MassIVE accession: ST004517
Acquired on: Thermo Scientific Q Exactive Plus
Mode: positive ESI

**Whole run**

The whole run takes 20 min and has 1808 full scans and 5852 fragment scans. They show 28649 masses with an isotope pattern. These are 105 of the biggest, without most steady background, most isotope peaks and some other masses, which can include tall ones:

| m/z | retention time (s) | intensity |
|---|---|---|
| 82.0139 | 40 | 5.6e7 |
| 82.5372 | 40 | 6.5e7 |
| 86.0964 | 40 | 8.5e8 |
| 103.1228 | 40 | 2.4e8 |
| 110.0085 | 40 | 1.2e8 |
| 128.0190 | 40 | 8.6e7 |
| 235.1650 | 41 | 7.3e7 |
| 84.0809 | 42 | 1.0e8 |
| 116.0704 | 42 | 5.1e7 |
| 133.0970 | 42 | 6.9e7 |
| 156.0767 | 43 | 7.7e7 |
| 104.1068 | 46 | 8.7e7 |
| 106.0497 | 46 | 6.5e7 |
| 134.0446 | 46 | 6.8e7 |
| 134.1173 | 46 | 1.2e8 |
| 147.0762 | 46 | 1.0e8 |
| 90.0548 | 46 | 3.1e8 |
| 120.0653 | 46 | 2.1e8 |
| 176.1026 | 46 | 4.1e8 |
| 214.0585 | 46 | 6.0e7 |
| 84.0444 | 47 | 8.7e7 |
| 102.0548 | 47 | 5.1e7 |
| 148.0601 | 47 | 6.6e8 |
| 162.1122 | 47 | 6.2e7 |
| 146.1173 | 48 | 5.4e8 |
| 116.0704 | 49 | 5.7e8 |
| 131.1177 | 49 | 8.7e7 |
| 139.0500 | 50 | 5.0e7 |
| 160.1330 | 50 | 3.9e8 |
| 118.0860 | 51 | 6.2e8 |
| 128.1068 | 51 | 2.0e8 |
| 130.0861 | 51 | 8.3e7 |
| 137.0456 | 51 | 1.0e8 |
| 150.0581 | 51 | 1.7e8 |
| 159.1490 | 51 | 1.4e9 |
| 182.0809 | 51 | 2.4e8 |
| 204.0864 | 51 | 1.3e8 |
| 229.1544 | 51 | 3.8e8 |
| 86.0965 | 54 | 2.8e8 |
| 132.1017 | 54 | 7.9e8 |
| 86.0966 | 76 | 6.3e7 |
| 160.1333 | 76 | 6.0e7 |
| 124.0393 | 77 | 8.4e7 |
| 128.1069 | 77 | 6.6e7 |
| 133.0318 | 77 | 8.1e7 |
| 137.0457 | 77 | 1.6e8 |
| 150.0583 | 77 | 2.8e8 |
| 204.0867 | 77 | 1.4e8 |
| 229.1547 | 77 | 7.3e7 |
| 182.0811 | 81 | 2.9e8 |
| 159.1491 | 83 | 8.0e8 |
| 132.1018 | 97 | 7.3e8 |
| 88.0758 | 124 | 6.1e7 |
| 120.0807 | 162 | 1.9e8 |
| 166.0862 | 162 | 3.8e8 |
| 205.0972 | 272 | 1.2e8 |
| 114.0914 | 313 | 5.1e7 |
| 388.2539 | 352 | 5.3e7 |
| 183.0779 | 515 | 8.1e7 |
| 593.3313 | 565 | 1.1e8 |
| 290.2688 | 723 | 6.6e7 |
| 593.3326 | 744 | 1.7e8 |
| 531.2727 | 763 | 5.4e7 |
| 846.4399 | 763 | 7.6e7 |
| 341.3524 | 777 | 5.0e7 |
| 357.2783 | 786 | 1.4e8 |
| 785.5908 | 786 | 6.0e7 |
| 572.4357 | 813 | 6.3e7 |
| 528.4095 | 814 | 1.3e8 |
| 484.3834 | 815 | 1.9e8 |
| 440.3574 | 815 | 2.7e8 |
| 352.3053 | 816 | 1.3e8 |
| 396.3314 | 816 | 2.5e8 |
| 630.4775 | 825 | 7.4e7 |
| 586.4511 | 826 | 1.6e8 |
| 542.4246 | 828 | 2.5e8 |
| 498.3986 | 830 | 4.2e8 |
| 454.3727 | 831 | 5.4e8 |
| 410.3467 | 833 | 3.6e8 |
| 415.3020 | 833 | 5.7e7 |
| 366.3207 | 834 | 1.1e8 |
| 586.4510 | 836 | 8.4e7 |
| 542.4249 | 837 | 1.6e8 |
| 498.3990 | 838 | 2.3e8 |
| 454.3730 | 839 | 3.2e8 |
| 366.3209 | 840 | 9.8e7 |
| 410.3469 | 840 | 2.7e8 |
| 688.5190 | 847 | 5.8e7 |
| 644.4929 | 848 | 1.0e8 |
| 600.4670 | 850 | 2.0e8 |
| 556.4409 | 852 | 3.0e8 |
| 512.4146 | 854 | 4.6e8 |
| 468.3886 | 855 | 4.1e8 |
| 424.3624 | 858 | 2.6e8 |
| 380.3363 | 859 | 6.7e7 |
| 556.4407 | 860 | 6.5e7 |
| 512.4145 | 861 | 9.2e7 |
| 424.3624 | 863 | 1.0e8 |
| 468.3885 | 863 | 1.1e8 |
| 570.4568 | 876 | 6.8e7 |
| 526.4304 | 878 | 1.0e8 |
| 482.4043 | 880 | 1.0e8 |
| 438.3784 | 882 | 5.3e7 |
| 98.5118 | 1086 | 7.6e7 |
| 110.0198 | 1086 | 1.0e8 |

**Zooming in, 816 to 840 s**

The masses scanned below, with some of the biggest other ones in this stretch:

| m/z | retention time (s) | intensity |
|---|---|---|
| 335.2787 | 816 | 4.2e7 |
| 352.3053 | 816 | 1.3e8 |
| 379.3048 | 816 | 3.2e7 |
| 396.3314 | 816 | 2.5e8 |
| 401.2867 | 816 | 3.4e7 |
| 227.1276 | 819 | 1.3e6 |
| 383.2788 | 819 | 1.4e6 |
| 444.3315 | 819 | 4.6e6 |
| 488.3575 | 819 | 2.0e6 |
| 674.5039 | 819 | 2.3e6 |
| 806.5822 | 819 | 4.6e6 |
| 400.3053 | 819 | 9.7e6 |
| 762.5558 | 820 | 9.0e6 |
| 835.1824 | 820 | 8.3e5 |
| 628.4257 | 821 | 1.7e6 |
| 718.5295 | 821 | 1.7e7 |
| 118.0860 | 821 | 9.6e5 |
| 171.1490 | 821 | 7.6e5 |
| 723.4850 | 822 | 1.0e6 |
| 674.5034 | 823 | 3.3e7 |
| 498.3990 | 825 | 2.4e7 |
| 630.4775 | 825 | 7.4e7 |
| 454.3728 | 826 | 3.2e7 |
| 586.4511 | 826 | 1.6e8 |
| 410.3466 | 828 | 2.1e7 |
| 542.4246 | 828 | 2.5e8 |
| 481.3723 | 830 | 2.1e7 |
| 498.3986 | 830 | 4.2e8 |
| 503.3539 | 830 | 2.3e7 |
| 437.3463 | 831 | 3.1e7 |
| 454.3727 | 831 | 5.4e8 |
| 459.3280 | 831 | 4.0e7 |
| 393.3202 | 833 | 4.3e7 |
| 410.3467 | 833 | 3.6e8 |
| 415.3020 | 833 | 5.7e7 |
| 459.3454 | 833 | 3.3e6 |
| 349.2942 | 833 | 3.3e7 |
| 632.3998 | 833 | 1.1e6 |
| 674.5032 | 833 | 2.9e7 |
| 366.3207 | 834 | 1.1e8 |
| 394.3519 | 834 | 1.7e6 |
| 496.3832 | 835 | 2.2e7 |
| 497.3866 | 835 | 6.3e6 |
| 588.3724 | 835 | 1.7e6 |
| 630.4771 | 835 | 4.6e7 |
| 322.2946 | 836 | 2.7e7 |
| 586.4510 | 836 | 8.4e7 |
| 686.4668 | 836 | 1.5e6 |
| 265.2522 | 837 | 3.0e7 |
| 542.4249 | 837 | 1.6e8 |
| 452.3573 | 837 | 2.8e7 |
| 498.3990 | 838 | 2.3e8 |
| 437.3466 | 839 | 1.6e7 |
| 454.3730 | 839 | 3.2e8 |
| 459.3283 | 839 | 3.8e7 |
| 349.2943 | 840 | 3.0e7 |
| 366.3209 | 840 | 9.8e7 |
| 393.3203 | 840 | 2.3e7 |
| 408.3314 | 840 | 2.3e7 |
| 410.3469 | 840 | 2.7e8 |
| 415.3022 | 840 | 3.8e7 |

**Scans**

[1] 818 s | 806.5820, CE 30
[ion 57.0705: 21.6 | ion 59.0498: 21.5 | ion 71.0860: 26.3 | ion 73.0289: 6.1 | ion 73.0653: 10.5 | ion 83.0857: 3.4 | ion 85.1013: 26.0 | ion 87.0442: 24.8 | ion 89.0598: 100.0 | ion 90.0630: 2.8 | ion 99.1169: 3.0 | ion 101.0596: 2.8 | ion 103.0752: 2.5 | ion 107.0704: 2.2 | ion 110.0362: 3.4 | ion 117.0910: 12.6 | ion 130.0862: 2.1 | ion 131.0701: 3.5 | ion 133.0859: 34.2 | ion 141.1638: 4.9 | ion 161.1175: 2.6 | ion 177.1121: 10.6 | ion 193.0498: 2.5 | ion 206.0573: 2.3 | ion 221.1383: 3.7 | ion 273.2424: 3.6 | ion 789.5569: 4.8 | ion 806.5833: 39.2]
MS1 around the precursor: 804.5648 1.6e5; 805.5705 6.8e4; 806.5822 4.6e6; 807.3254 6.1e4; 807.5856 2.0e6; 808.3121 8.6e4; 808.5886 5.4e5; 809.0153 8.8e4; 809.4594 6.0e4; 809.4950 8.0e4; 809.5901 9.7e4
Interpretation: Tentatively CCCCCCCCCCCOCCOCCOCCOCCOCCOCCOCCOCCOCCOCCOCCOCCOCCOCCO or a related isomer (C39H80O15, [M+NH4]+). Class: Organooxygen compounds.
Chance of each structure for C39H80O15 [M+NH4]+: CCCCCCCCCCCOCCOCCOCCOCCOCCOCCOCCOCCOCCOCCOCCOCCOCCOCCO, p=38%; not listed, p=62%

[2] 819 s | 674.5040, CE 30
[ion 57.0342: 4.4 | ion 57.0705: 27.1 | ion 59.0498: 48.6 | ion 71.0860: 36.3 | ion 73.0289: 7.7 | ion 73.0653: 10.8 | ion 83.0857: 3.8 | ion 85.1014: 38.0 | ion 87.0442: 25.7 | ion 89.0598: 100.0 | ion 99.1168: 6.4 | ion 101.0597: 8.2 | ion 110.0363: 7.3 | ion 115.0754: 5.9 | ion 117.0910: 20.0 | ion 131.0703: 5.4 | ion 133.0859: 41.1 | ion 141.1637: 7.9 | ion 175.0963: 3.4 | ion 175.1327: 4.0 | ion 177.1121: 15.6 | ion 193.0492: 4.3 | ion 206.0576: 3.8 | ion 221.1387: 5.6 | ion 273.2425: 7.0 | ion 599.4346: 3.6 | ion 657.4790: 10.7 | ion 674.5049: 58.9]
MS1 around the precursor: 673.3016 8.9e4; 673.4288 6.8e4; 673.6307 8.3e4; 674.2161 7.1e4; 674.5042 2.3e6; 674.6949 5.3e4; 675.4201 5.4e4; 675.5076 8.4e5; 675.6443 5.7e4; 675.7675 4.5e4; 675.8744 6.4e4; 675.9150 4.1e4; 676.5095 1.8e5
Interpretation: Tentatively CCCCCCCCCCCOCCOCCOCCOCCOCCOCCOCCOCCOCCOCCOCCO or a related isomer (C33H68O12, [M+NH4]+). Class: Organooxygen compounds.

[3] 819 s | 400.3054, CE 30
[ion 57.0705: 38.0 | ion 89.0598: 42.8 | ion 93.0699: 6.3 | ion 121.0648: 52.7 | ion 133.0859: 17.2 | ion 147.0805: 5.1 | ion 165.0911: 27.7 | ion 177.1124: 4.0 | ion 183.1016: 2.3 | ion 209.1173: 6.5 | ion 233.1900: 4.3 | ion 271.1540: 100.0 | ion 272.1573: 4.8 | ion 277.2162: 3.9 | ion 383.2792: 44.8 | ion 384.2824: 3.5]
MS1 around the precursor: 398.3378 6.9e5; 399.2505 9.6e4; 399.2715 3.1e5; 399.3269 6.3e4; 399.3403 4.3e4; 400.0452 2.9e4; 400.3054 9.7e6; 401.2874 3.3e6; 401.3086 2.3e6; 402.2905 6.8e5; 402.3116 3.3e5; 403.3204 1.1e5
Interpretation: [M+NH4]+ of C22H38O5, probably Triton X-45(n=4), CC(C)(C)CC(C)(C)c1ccc(OCCOCCOCCOCCO)cc1. Class: Benzene and substituted derivatives.
Chance of each structure for C22H38O5 [M+NH4]+: Triton X-45(n=4), CC(C)(C)CC(C)(C)c1ccc(OCCOCCOCCOCCO)cc1, p=80%; not listed, p=20%

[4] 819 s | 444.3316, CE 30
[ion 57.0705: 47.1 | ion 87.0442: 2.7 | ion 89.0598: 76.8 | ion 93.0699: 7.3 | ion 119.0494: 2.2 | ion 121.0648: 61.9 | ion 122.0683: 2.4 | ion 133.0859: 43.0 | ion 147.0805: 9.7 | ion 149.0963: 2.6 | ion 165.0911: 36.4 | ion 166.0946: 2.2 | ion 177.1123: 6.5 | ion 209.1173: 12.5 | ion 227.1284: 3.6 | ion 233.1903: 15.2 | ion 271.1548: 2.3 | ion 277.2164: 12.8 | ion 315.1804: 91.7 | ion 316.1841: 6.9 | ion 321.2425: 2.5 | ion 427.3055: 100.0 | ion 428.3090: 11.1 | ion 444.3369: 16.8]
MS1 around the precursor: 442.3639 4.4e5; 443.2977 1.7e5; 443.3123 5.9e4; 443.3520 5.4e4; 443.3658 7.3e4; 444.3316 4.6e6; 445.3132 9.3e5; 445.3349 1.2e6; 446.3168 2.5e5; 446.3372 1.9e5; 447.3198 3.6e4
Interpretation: [M+NH4]+ of C24H42O6, probably CC(C)(C)CC(C)(C)c1ccc(OCCOCCOCCOCCOCCO)cc1. Class: Benzene and substituted derivatives.
Chance of each structure for C24H42O6 [M+NH4]+: CC(C)(C)CC(C)(C)c1ccc(OCCOCCOCCOCCOCCO)cc1, p=77%; not listed, p=23%

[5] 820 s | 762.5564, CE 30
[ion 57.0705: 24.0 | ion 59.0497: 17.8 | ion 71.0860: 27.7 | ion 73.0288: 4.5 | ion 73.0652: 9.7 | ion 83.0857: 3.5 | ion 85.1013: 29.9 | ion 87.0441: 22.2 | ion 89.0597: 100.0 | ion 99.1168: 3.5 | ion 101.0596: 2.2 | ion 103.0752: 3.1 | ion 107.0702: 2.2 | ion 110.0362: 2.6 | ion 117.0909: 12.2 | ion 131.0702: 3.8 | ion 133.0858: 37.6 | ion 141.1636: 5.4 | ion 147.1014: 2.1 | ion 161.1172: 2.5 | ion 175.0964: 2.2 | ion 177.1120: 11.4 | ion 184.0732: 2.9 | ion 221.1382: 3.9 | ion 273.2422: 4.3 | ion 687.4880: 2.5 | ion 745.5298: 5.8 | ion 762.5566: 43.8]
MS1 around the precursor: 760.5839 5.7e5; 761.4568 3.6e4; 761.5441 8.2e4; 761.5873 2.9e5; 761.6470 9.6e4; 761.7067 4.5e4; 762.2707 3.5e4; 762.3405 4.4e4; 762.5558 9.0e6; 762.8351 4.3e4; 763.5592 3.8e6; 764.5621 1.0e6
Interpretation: C37H80NO14+; most likely C37H76O14 as [M+NH4]+. No structure assigned. Class: Organooxygen compounds.
Chance of each structure for C37H76O14 [M+NH4]+: CCCCCCCCCCCOCCOCCOCCOCCOCCOCCOCCOCCOCCOCCOCCOCCOCCO, p=46%; not listed, p=54%

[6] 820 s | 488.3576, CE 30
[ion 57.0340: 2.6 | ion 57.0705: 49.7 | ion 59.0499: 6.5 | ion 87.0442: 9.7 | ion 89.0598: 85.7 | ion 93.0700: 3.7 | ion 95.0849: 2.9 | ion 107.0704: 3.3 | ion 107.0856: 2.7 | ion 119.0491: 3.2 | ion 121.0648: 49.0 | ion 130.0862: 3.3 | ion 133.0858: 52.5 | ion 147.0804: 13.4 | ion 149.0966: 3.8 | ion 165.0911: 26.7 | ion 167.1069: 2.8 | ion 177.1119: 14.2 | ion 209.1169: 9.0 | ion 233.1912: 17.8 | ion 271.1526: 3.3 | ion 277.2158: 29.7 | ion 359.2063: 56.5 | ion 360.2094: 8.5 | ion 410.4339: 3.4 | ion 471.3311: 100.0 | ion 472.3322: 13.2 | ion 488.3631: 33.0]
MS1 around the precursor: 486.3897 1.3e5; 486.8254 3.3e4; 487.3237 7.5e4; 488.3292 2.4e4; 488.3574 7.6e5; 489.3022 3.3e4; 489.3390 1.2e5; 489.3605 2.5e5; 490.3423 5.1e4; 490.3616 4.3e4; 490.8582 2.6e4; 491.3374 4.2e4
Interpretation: [M+NH4]+ of C26H46O7, probably CC(C)(C)CC(C)(C)c1ccc(OCCOCCOCCOCCOCCOCCO)cc1. Class: Benzene and substituted derivatives.
Chance of each structure for C26H46O7 [M+NH4]+: CC(C)(C)CC(C)(C)c1ccc(OCCOCCOCCOCCOCCOCCO)cc1, p=78%; not listed, p=22%

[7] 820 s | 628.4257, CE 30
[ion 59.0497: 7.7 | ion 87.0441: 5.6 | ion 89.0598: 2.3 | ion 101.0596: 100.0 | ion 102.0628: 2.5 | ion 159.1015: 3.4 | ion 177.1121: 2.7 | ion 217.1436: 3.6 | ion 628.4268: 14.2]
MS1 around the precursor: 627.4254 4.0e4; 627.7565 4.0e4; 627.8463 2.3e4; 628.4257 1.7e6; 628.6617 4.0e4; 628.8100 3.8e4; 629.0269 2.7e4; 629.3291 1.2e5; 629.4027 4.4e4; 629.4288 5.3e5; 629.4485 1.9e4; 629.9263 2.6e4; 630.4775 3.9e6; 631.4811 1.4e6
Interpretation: Formula candidates: C30H62NO12+ 0.63; C34H64NO5P2+ 0.33. If right, neutral C30H58O12, [M+NH4]+. Fragments with one fitting formula: 101.0596 C5H9O2+, 87.0441 C4H7O2+, 59.0497 C3H7O+.

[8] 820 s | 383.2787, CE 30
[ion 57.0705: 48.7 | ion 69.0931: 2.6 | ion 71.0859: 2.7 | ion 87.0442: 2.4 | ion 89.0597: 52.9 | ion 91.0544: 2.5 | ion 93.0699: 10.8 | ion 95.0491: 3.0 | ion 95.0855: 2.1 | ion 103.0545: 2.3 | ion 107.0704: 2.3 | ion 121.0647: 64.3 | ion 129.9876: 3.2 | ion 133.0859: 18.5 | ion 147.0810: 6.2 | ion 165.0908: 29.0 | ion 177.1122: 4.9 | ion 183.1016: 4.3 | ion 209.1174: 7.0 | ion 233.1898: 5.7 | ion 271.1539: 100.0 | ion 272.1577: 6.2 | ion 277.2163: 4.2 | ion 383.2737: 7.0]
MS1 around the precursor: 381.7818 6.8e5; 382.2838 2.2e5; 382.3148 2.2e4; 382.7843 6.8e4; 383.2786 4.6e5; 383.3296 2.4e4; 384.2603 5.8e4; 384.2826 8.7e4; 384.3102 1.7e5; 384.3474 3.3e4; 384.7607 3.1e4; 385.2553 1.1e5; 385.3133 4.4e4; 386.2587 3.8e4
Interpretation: Elutes with scan 3, and the two masses fit one molecule, C22H38O5, as [M+NH4]+ there and [M+H]+ here. [M+H]+ of C22H38O5, probably Triton X-45(n=4), CC(C)(C)CC(C)(C)c1ccc(OCCOCCOCCOCCO)cc1. Class: Benzene and substituted derivatives.
Chance of each structure for C22H38O5 [M+H]+: Triton X-45(n=4), CC(C)(C)CC(C)(C)c1ccc(OCCOCCOCCOCCO)cc1, p=77%; not listed, p=23%

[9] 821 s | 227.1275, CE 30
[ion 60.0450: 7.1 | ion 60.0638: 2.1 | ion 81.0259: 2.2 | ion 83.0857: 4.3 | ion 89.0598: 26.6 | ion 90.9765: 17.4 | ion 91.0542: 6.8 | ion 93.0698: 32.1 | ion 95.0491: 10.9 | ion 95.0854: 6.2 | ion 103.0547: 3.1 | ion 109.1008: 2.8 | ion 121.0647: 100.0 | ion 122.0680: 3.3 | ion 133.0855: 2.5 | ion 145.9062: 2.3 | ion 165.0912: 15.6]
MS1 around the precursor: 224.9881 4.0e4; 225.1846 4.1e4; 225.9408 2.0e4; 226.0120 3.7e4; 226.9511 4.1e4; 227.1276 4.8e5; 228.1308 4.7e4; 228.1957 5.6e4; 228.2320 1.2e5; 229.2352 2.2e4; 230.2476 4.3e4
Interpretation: C12H19O4+; most likely C12H18O4 as [M+H]+. No structure assigned.
Chance of each structure for C12H18O4 [M+H]+: 2-[2-(2-phenoxyethoxy)ethoxy]ethanol, OCCOCCOCCOc1ccccc1, p=47%; not listed, p=53%

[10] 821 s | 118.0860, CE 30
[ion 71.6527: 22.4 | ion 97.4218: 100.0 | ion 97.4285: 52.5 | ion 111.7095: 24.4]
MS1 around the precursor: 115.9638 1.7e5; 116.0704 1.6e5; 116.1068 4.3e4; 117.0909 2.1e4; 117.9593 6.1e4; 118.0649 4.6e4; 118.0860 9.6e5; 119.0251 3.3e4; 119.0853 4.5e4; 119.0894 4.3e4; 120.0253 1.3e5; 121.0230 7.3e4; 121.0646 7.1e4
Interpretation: Best ion formula, uncertain: C5H12NO2+. This scan alone may not settle the call. Some main peaks are unassigned, so the spectrum may be mixed.

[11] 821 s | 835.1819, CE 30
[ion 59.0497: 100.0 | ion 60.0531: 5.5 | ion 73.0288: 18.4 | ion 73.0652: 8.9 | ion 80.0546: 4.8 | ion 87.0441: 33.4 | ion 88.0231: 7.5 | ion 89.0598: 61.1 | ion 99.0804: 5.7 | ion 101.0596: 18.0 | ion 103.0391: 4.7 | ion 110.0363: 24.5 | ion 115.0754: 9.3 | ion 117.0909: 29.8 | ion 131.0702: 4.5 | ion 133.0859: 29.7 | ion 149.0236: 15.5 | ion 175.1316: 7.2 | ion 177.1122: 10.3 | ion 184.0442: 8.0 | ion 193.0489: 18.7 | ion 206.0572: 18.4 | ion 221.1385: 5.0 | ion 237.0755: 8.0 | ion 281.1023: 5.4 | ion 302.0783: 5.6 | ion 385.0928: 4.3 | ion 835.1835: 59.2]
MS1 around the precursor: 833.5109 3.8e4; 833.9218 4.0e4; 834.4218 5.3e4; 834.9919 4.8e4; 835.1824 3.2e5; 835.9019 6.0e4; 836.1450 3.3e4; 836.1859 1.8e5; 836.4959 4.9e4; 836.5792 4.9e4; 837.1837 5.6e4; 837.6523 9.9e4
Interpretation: Fragments with one fitting formula: 133.0859 C6H13O3+, 117.0909 C6H13O2+, 89.0598 C4H9O2+, 87.0441 C4H7O2+, 59.0497 C3H7O+.

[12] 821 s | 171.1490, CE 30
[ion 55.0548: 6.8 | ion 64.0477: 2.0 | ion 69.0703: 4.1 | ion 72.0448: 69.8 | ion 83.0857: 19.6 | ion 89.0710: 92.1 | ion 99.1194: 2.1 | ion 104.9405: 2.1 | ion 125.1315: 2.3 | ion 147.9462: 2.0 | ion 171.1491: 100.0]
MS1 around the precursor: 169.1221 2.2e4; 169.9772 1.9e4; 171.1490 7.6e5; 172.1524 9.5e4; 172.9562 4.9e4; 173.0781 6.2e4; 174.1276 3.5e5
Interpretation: Fragment formulas: 89.0710 C3H9N2O+, 83.0857 C6H11+, 72.0448 C3H6NO+. C9H19N2O+; most likely C9H18N2O as [M+H]+. No structure assigned.
Chance of each structure for C9H18N2O [M+H]+: 3-Cyclohexyl-1,1-dimethylurea, CN(C)C(=O)NC1CCCCC1, p=28%; not listed, p=72%

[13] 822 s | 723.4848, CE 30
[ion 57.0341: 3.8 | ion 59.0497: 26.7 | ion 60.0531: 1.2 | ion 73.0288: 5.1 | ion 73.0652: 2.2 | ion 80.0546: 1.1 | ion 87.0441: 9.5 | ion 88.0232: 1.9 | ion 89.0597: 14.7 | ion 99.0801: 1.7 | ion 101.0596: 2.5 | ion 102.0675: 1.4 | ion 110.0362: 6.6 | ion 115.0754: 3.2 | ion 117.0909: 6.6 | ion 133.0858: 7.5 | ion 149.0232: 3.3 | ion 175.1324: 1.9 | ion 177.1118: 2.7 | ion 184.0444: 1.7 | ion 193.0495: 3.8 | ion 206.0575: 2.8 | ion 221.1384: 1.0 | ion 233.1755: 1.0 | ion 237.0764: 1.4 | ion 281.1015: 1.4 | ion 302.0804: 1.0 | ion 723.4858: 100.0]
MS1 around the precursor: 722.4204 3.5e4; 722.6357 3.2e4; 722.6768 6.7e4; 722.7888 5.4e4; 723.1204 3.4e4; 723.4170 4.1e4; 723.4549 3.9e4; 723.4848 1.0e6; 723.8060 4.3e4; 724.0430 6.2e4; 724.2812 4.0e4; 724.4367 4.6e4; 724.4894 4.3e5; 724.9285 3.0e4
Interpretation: C35H72NaO13+; most likely C35H72O13 as [M+Na]+. No structure assigned. Another ion of the same compound would help confirm this.

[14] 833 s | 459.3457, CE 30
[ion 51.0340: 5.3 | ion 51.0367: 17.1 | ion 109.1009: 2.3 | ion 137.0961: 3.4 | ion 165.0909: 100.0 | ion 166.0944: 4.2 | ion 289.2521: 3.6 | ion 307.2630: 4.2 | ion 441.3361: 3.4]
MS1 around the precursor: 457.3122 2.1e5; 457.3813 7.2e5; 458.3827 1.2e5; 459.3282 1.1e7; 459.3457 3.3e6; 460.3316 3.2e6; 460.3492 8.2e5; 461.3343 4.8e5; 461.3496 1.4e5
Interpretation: C29H47O4+; most likely C29H46O4 as [M+H]+. No structure assigned. Class: Prenol lipids. The spectrum may be mixed.

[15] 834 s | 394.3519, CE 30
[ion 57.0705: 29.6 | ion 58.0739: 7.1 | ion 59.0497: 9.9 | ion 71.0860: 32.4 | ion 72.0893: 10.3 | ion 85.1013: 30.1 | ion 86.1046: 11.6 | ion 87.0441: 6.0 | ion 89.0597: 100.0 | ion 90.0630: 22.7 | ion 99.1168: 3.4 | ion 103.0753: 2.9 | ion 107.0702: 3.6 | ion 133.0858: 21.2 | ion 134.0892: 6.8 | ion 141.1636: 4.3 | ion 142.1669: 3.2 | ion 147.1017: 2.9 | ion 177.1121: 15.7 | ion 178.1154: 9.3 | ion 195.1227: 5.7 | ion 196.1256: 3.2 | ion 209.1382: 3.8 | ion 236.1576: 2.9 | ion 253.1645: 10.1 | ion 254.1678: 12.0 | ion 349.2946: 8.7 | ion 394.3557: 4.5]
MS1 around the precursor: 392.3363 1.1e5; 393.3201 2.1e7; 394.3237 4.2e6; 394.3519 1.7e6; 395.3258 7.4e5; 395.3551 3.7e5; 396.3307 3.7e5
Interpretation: C21H48NO5+; most likely C21H44O5 as [M+NH4]+. No structure assigned. The spectrum may be mixed.
Chance of each structure for C21H44O5 [M+NH4]+: 2-[2-[2-(2-tridecoxyethoxy)ethoxy]ethoxy]ethanol, CCCCCCCCCCCCCOCCOCCOCCOCCO, p=39%; 1-[2-[2-[2-(2-hexoxyethoxy)ethoxy]ethoxy]ethoxy]heptane, CCCCCCCOCCOCCOCCOCCOCCCCCC, p=3%; not listed, p=58%

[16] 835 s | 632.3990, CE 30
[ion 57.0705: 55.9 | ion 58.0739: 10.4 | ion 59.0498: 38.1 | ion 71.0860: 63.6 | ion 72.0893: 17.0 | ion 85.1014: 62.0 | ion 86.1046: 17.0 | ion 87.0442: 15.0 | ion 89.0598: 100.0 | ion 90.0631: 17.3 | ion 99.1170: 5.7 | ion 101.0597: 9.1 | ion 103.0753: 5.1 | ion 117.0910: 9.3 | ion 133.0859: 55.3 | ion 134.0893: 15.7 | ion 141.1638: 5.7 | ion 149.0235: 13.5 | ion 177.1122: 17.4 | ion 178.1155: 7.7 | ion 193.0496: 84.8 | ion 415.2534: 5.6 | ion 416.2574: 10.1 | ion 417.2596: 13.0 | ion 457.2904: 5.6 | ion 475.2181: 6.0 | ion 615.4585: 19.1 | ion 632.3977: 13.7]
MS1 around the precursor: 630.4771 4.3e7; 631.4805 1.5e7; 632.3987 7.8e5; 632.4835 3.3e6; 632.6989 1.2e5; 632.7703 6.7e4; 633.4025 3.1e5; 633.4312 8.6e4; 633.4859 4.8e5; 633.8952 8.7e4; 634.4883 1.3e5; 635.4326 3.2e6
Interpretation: Fragments with one fitting formula: 133.0859 C6H13O3+, 89.0598 C4H9O2+, 85.1014 C6H13+, 71.0860 C5H11+, 57.0705 C4H9+. The spectrum may be mixed.

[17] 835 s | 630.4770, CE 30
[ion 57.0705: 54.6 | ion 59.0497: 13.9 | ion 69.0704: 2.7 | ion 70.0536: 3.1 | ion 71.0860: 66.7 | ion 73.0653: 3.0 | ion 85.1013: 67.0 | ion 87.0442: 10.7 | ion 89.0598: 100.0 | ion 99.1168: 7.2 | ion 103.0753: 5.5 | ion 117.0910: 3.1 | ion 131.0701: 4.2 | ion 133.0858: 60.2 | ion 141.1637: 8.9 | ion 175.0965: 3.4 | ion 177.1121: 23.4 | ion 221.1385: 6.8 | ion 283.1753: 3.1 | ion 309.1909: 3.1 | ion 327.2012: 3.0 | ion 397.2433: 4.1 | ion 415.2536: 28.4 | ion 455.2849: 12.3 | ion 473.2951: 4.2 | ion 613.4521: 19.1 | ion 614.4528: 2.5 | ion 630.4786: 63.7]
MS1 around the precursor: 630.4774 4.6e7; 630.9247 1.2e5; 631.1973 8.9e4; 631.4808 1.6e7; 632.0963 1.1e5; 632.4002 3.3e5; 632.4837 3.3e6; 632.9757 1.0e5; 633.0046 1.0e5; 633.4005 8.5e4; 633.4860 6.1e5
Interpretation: Tentatively CCCCCCCCCCCOCCOCCOCCOCCOCCOCCOCCOCCOCCOCCO or a related isomer (C31H64O11, [M+NH4]+). Class: Organooxygen compounds.

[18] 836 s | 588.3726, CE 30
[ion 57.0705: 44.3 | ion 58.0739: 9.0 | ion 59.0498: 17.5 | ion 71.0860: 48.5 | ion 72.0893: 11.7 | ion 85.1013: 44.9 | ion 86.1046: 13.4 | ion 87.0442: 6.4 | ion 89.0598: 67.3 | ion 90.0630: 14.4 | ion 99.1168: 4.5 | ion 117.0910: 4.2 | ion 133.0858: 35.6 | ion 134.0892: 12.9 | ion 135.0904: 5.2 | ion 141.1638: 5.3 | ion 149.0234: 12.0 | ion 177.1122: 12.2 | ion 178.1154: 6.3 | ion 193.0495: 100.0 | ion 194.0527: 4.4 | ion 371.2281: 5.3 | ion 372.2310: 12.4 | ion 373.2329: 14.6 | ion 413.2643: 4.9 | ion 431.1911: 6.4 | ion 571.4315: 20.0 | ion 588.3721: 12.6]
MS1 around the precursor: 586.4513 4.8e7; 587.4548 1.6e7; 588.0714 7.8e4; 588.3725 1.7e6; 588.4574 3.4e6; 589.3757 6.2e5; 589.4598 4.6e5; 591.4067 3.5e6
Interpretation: Fragments with one fitting formula: 133.0858 C6H13O3+, 89.0598 C4H9O2+, 85.1013 C6H13+, 71.0860 C5H11+, 57.0705 C4H9+. The spectrum may be mixed.

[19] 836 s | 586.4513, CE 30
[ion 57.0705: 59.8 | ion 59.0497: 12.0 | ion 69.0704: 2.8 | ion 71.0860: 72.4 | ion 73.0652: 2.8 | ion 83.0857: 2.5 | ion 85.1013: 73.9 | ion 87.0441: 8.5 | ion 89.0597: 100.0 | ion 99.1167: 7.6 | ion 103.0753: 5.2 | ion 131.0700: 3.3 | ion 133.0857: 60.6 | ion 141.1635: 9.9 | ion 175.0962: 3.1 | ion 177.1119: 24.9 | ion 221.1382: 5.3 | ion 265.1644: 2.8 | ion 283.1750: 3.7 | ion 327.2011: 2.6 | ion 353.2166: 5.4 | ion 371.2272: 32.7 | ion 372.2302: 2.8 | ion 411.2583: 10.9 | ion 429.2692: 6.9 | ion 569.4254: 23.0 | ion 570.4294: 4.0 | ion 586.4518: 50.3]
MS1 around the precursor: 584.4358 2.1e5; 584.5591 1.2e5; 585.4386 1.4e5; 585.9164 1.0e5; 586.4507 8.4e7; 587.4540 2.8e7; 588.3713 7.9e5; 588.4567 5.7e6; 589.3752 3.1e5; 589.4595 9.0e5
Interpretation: Peaks explained: 89.0597 C4H9O2+, 85.1013 C6H13+, 71.0860 C5H11+. Tentatively CCCCCCCCCCCOCCOCCOCCOCCOCCOCCOCCOCCOCCO or a related isomer (C29H60O10, [M+NH4]+). Class: Organooxygen compounds.

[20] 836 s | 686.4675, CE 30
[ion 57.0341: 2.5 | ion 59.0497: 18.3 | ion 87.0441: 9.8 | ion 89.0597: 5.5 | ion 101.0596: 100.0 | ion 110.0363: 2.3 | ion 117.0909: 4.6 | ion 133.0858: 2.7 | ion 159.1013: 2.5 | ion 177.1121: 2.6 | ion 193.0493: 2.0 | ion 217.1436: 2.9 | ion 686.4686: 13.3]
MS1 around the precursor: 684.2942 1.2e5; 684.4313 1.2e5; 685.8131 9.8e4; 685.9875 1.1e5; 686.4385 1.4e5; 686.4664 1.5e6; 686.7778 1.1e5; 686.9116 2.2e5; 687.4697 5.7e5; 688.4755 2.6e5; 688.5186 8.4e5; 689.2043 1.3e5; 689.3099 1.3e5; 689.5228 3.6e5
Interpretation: Formula candidates: C33H68NO13+ 0.59. If right, neutral C33H64O13, [M+NH4]+. Fragments with one fitting formula: 101.0596 C5H9O2+, 89.0597 C4H9O2+, 87.0441 C4H7O2+, 59.0497 C3H7O+.

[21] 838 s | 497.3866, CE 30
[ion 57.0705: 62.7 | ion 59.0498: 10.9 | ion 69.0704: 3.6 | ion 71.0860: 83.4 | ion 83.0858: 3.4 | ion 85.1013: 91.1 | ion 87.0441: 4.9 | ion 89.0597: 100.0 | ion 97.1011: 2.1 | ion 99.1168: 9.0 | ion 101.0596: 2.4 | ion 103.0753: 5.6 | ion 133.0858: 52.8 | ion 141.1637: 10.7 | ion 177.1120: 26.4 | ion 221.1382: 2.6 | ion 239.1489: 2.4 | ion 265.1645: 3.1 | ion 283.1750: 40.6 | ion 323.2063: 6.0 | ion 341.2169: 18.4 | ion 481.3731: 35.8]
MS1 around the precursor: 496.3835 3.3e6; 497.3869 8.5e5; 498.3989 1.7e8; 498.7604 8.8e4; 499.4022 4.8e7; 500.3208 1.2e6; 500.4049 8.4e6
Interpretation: Fragments with one fitting formula: 133.0858 C6H13O3+, 89.0597 C4H9O2+, 85.1013 C6H13+, 71.0860 C5H11+, 57.0705 C4H9+.

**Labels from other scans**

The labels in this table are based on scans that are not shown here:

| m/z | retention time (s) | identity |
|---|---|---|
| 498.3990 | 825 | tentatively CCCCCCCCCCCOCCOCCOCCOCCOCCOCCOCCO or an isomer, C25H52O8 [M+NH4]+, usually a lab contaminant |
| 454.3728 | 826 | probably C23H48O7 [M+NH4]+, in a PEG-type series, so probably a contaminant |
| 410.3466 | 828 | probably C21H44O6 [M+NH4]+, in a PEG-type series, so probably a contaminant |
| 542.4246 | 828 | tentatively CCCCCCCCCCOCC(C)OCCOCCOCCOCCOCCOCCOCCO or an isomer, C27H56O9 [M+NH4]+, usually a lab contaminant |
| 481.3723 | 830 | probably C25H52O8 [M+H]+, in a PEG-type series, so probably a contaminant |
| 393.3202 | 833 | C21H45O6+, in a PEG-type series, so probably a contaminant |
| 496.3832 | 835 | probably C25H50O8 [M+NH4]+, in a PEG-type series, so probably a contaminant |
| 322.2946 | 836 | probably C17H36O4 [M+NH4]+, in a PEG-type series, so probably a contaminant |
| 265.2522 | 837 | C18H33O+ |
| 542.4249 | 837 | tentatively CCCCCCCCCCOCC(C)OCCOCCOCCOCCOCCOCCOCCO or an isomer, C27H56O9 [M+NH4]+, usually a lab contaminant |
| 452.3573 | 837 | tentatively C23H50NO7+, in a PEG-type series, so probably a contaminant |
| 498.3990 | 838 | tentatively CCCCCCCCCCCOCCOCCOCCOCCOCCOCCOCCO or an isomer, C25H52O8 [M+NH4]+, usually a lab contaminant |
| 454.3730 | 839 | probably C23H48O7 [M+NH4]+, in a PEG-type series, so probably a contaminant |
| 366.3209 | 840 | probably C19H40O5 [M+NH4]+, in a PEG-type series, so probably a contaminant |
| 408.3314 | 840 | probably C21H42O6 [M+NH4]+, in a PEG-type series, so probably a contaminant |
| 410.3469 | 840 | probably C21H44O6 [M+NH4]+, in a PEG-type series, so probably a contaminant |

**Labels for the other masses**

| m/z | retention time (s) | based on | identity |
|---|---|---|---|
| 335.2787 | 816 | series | probably a PEG-type polymer or detergent, in a series with steps of C2H4O |
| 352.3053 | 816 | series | probably a PEG-type polymer or detergent, in a series with steps of C2H4O |
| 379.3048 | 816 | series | probably a PEG-type polymer or detergent, in a series with steps of C2H4O |
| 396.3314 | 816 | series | probably a PEG-type polymer or detergent, in a series with steps of C2H4O |
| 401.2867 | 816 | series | probably a PEG-type polymer or detergent, in a series with steps of C2H4O |
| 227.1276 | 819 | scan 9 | probably C12H18O4 [M+H]+ |
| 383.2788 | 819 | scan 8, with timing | probably [M+H]+ of the molecule that gives 400.3053 (likely Triton X-45(n=4)), usually a lab contaminant |
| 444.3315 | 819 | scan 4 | likely CC(C)(C)CC(C)(C)c1ccc(OCCOCCOCCOCCOCCO)cc1, C24H42O6 [M+NH4]+, usually a lab contaminant |
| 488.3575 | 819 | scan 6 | likely CC(C)(C)CC(C)(C)c1ccc(OCCOCCOCCOCCOCCOCCO)cc1, C26H46O7 [M+NH4]+, usually a lab contaminant |
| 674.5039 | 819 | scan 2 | tentatively CCCCCCCCCCCOCCOCCOCCOCCOCCOCCOCCOCCOCCOCCOCCO or an isomer, C33H68O12 [M+NH4]+, usually a lab contaminant |
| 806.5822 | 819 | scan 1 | tentatively CCCCCCCCCCCOCCOCCOCCOCCOCCOCCOCCOCCOCCOCCOCCOCCOCCOCCO or an isomer, C39H80O15 [M+NH4]+, usually a lab contaminant |
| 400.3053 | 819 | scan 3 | likely Triton X-45(n=4), C22H38O5 [M+NH4]+, usually a lab contaminant |
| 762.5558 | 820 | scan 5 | probably C37H76O14 [M+NH4]+, in a PEG-type series, so probably a contaminant |
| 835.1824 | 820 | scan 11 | unlabelled |
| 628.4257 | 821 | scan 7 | unlabelled |
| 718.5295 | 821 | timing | probably [M+NH4]+ of the molecule that gives 723.4850 (C35H72O13) |
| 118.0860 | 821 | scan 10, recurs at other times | tentatively C5H12NO2+ (the spectrum may be mixed) (perhaps background, or a peak's tail) |
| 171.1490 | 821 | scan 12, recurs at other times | probably C9H18N2O [M+H]+ (perhaps background, or a peak's tail) |
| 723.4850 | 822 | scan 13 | probably C35H72O13 [M+Na]+ |
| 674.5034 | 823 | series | probably a PEG-type polymer or detergent, in a series with steps of C2H4O |
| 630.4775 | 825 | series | probably a PEG-type polymer or detergent, in a series with steps of C2H4O |
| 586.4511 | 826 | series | probably a PEG-type polymer or detergent, in a series with steps of C2H4O |
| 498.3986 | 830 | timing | probably [M+NH4]+ of the molecule that gives 481.3723 (C25H52O8), in a PEG-type series, so probably a contaminant |
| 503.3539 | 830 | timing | probably [M+Na]+ of the molecule that gives 481.3723 (C25H52O8), in a PEG-type series, so probably a contaminant |
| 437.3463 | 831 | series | probably a PEG-type polymer or detergent, in a series with steps of C2H4O |
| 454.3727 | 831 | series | probably a PEG-type polymer or detergent, in a series with steps of C2H4O |
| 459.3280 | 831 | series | probably a PEG-type polymer or detergent, in a series with steps of C2H4O |
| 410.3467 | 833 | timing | probably [M+NH4]+ of the molecule that gives 393.3202 (C21H44O6), in a PEG-type series, so probably a contaminant |
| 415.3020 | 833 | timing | probably [M+Na]+ of the molecule that gives 393.3202 (C21H44O6), in a PEG-type series, so probably a contaminant |
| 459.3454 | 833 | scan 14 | probably C29H46O4 [M+H]+ (the spectrum may be mixed) |
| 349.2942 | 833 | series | probably a PEG-type polymer or detergent, in a series with steps of C2H4O |
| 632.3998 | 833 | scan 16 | unlabelled |
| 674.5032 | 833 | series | probably a PEG-type polymer or detergent, in a series with steps of C2H4O |
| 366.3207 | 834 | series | probably a PEG-type polymer or detergent, in a series with steps of C2H4O |
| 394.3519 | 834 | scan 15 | probably C21H44O5 [M+NH4]+ (the spectrum may be mixed) |
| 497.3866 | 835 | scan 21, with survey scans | probably an isotope peak of 496.3832 |
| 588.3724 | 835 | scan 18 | unlabelled |
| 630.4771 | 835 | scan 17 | tentatively CCCCCCCCCCCOCCOCCOCCOCCOCCOCCOCCOCCOCCOCCO or an isomer, C31H64O11 [M+NH4]+, usually a lab contaminant |
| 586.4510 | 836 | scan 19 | tentatively CCCCCCCCCCCOCCOCCOCCOCCOCCOCCOCCOCCOCCO or an isomer, C29H60O10 [M+NH4]+, usually a lab contaminant |
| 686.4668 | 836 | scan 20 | unlabelled |
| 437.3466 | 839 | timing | probably [M+H]+ of the molecule that gives 454.3730 (C23H48O7), in a PEG-type series, so probably a contaminant |
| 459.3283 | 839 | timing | probably [M+Na]+ of the molecule that gives 454.3730 (C23H48O7), in a PEG-type series, so probably a contaminant |
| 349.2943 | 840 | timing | probably [M+H]+ of the molecule that gives 366.3209 (C19H40O5), in a PEG-type series, so probably a contaminant |
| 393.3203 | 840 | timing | probably [M+H]+ of the molecule that gives 410.3469 (C21H44O6), in a PEG-type series, so probably a contaminant |
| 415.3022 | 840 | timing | probably [M+Na]+ of the molecule that gives 410.3469 (C21H44O6), in a PEG-type series, so probably a contaminant |

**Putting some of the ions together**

- At 819 s, 2 masses probably come from one molecule, likely Triton X-45(n=4) (C22H38O5), usually a lab contaminant: 400.3053 [M+NH4]+ and 383.2788 [M+H]+.
- At 822 s, 2 masses probably come from one molecule, C35H72O13: 723.4850 [M+Na]+ and 718.5295 [M+NH4]+.
- At 830 s, 3 masses probably come from one molecule, C25H52O8, in a PEG-type series, so probably a contaminant: 481.3723 [M+H]+, 503.3539 [M+Na]+ and 498.3986 [M+NH4]+.
- At 833 s, 3 masses probably come from one molecule, C21H44O6, in a PEG-type series, so probably a contaminant: 393.3202 [M+H]+, 415.3020 [M+Na]+ and 410.3467 [M+NH4]+.
- At 839 s, 3 masses probably come from one molecule, C23H48O7, in a PEG-type series, so probably a contaminant: 454.3730 [M+NH4]+, 437.3466 [M+H]+ and 459.3283 [M+Na]+.
- At 840 s, 3 masses probably come from one molecule, C21H44O6, in a PEG-type series, so probably a contaminant: 410.3469 [M+NH4]+, 393.3203 [M+H]+ and 415.3022 [M+Na]+.
- At 840 s, 2 masses probably come from one molecule, C19H40O5, in a PEG-type series, so probably a contaminant: 366.3209 [M+NH4]+ and 349.2943 [M+H]+.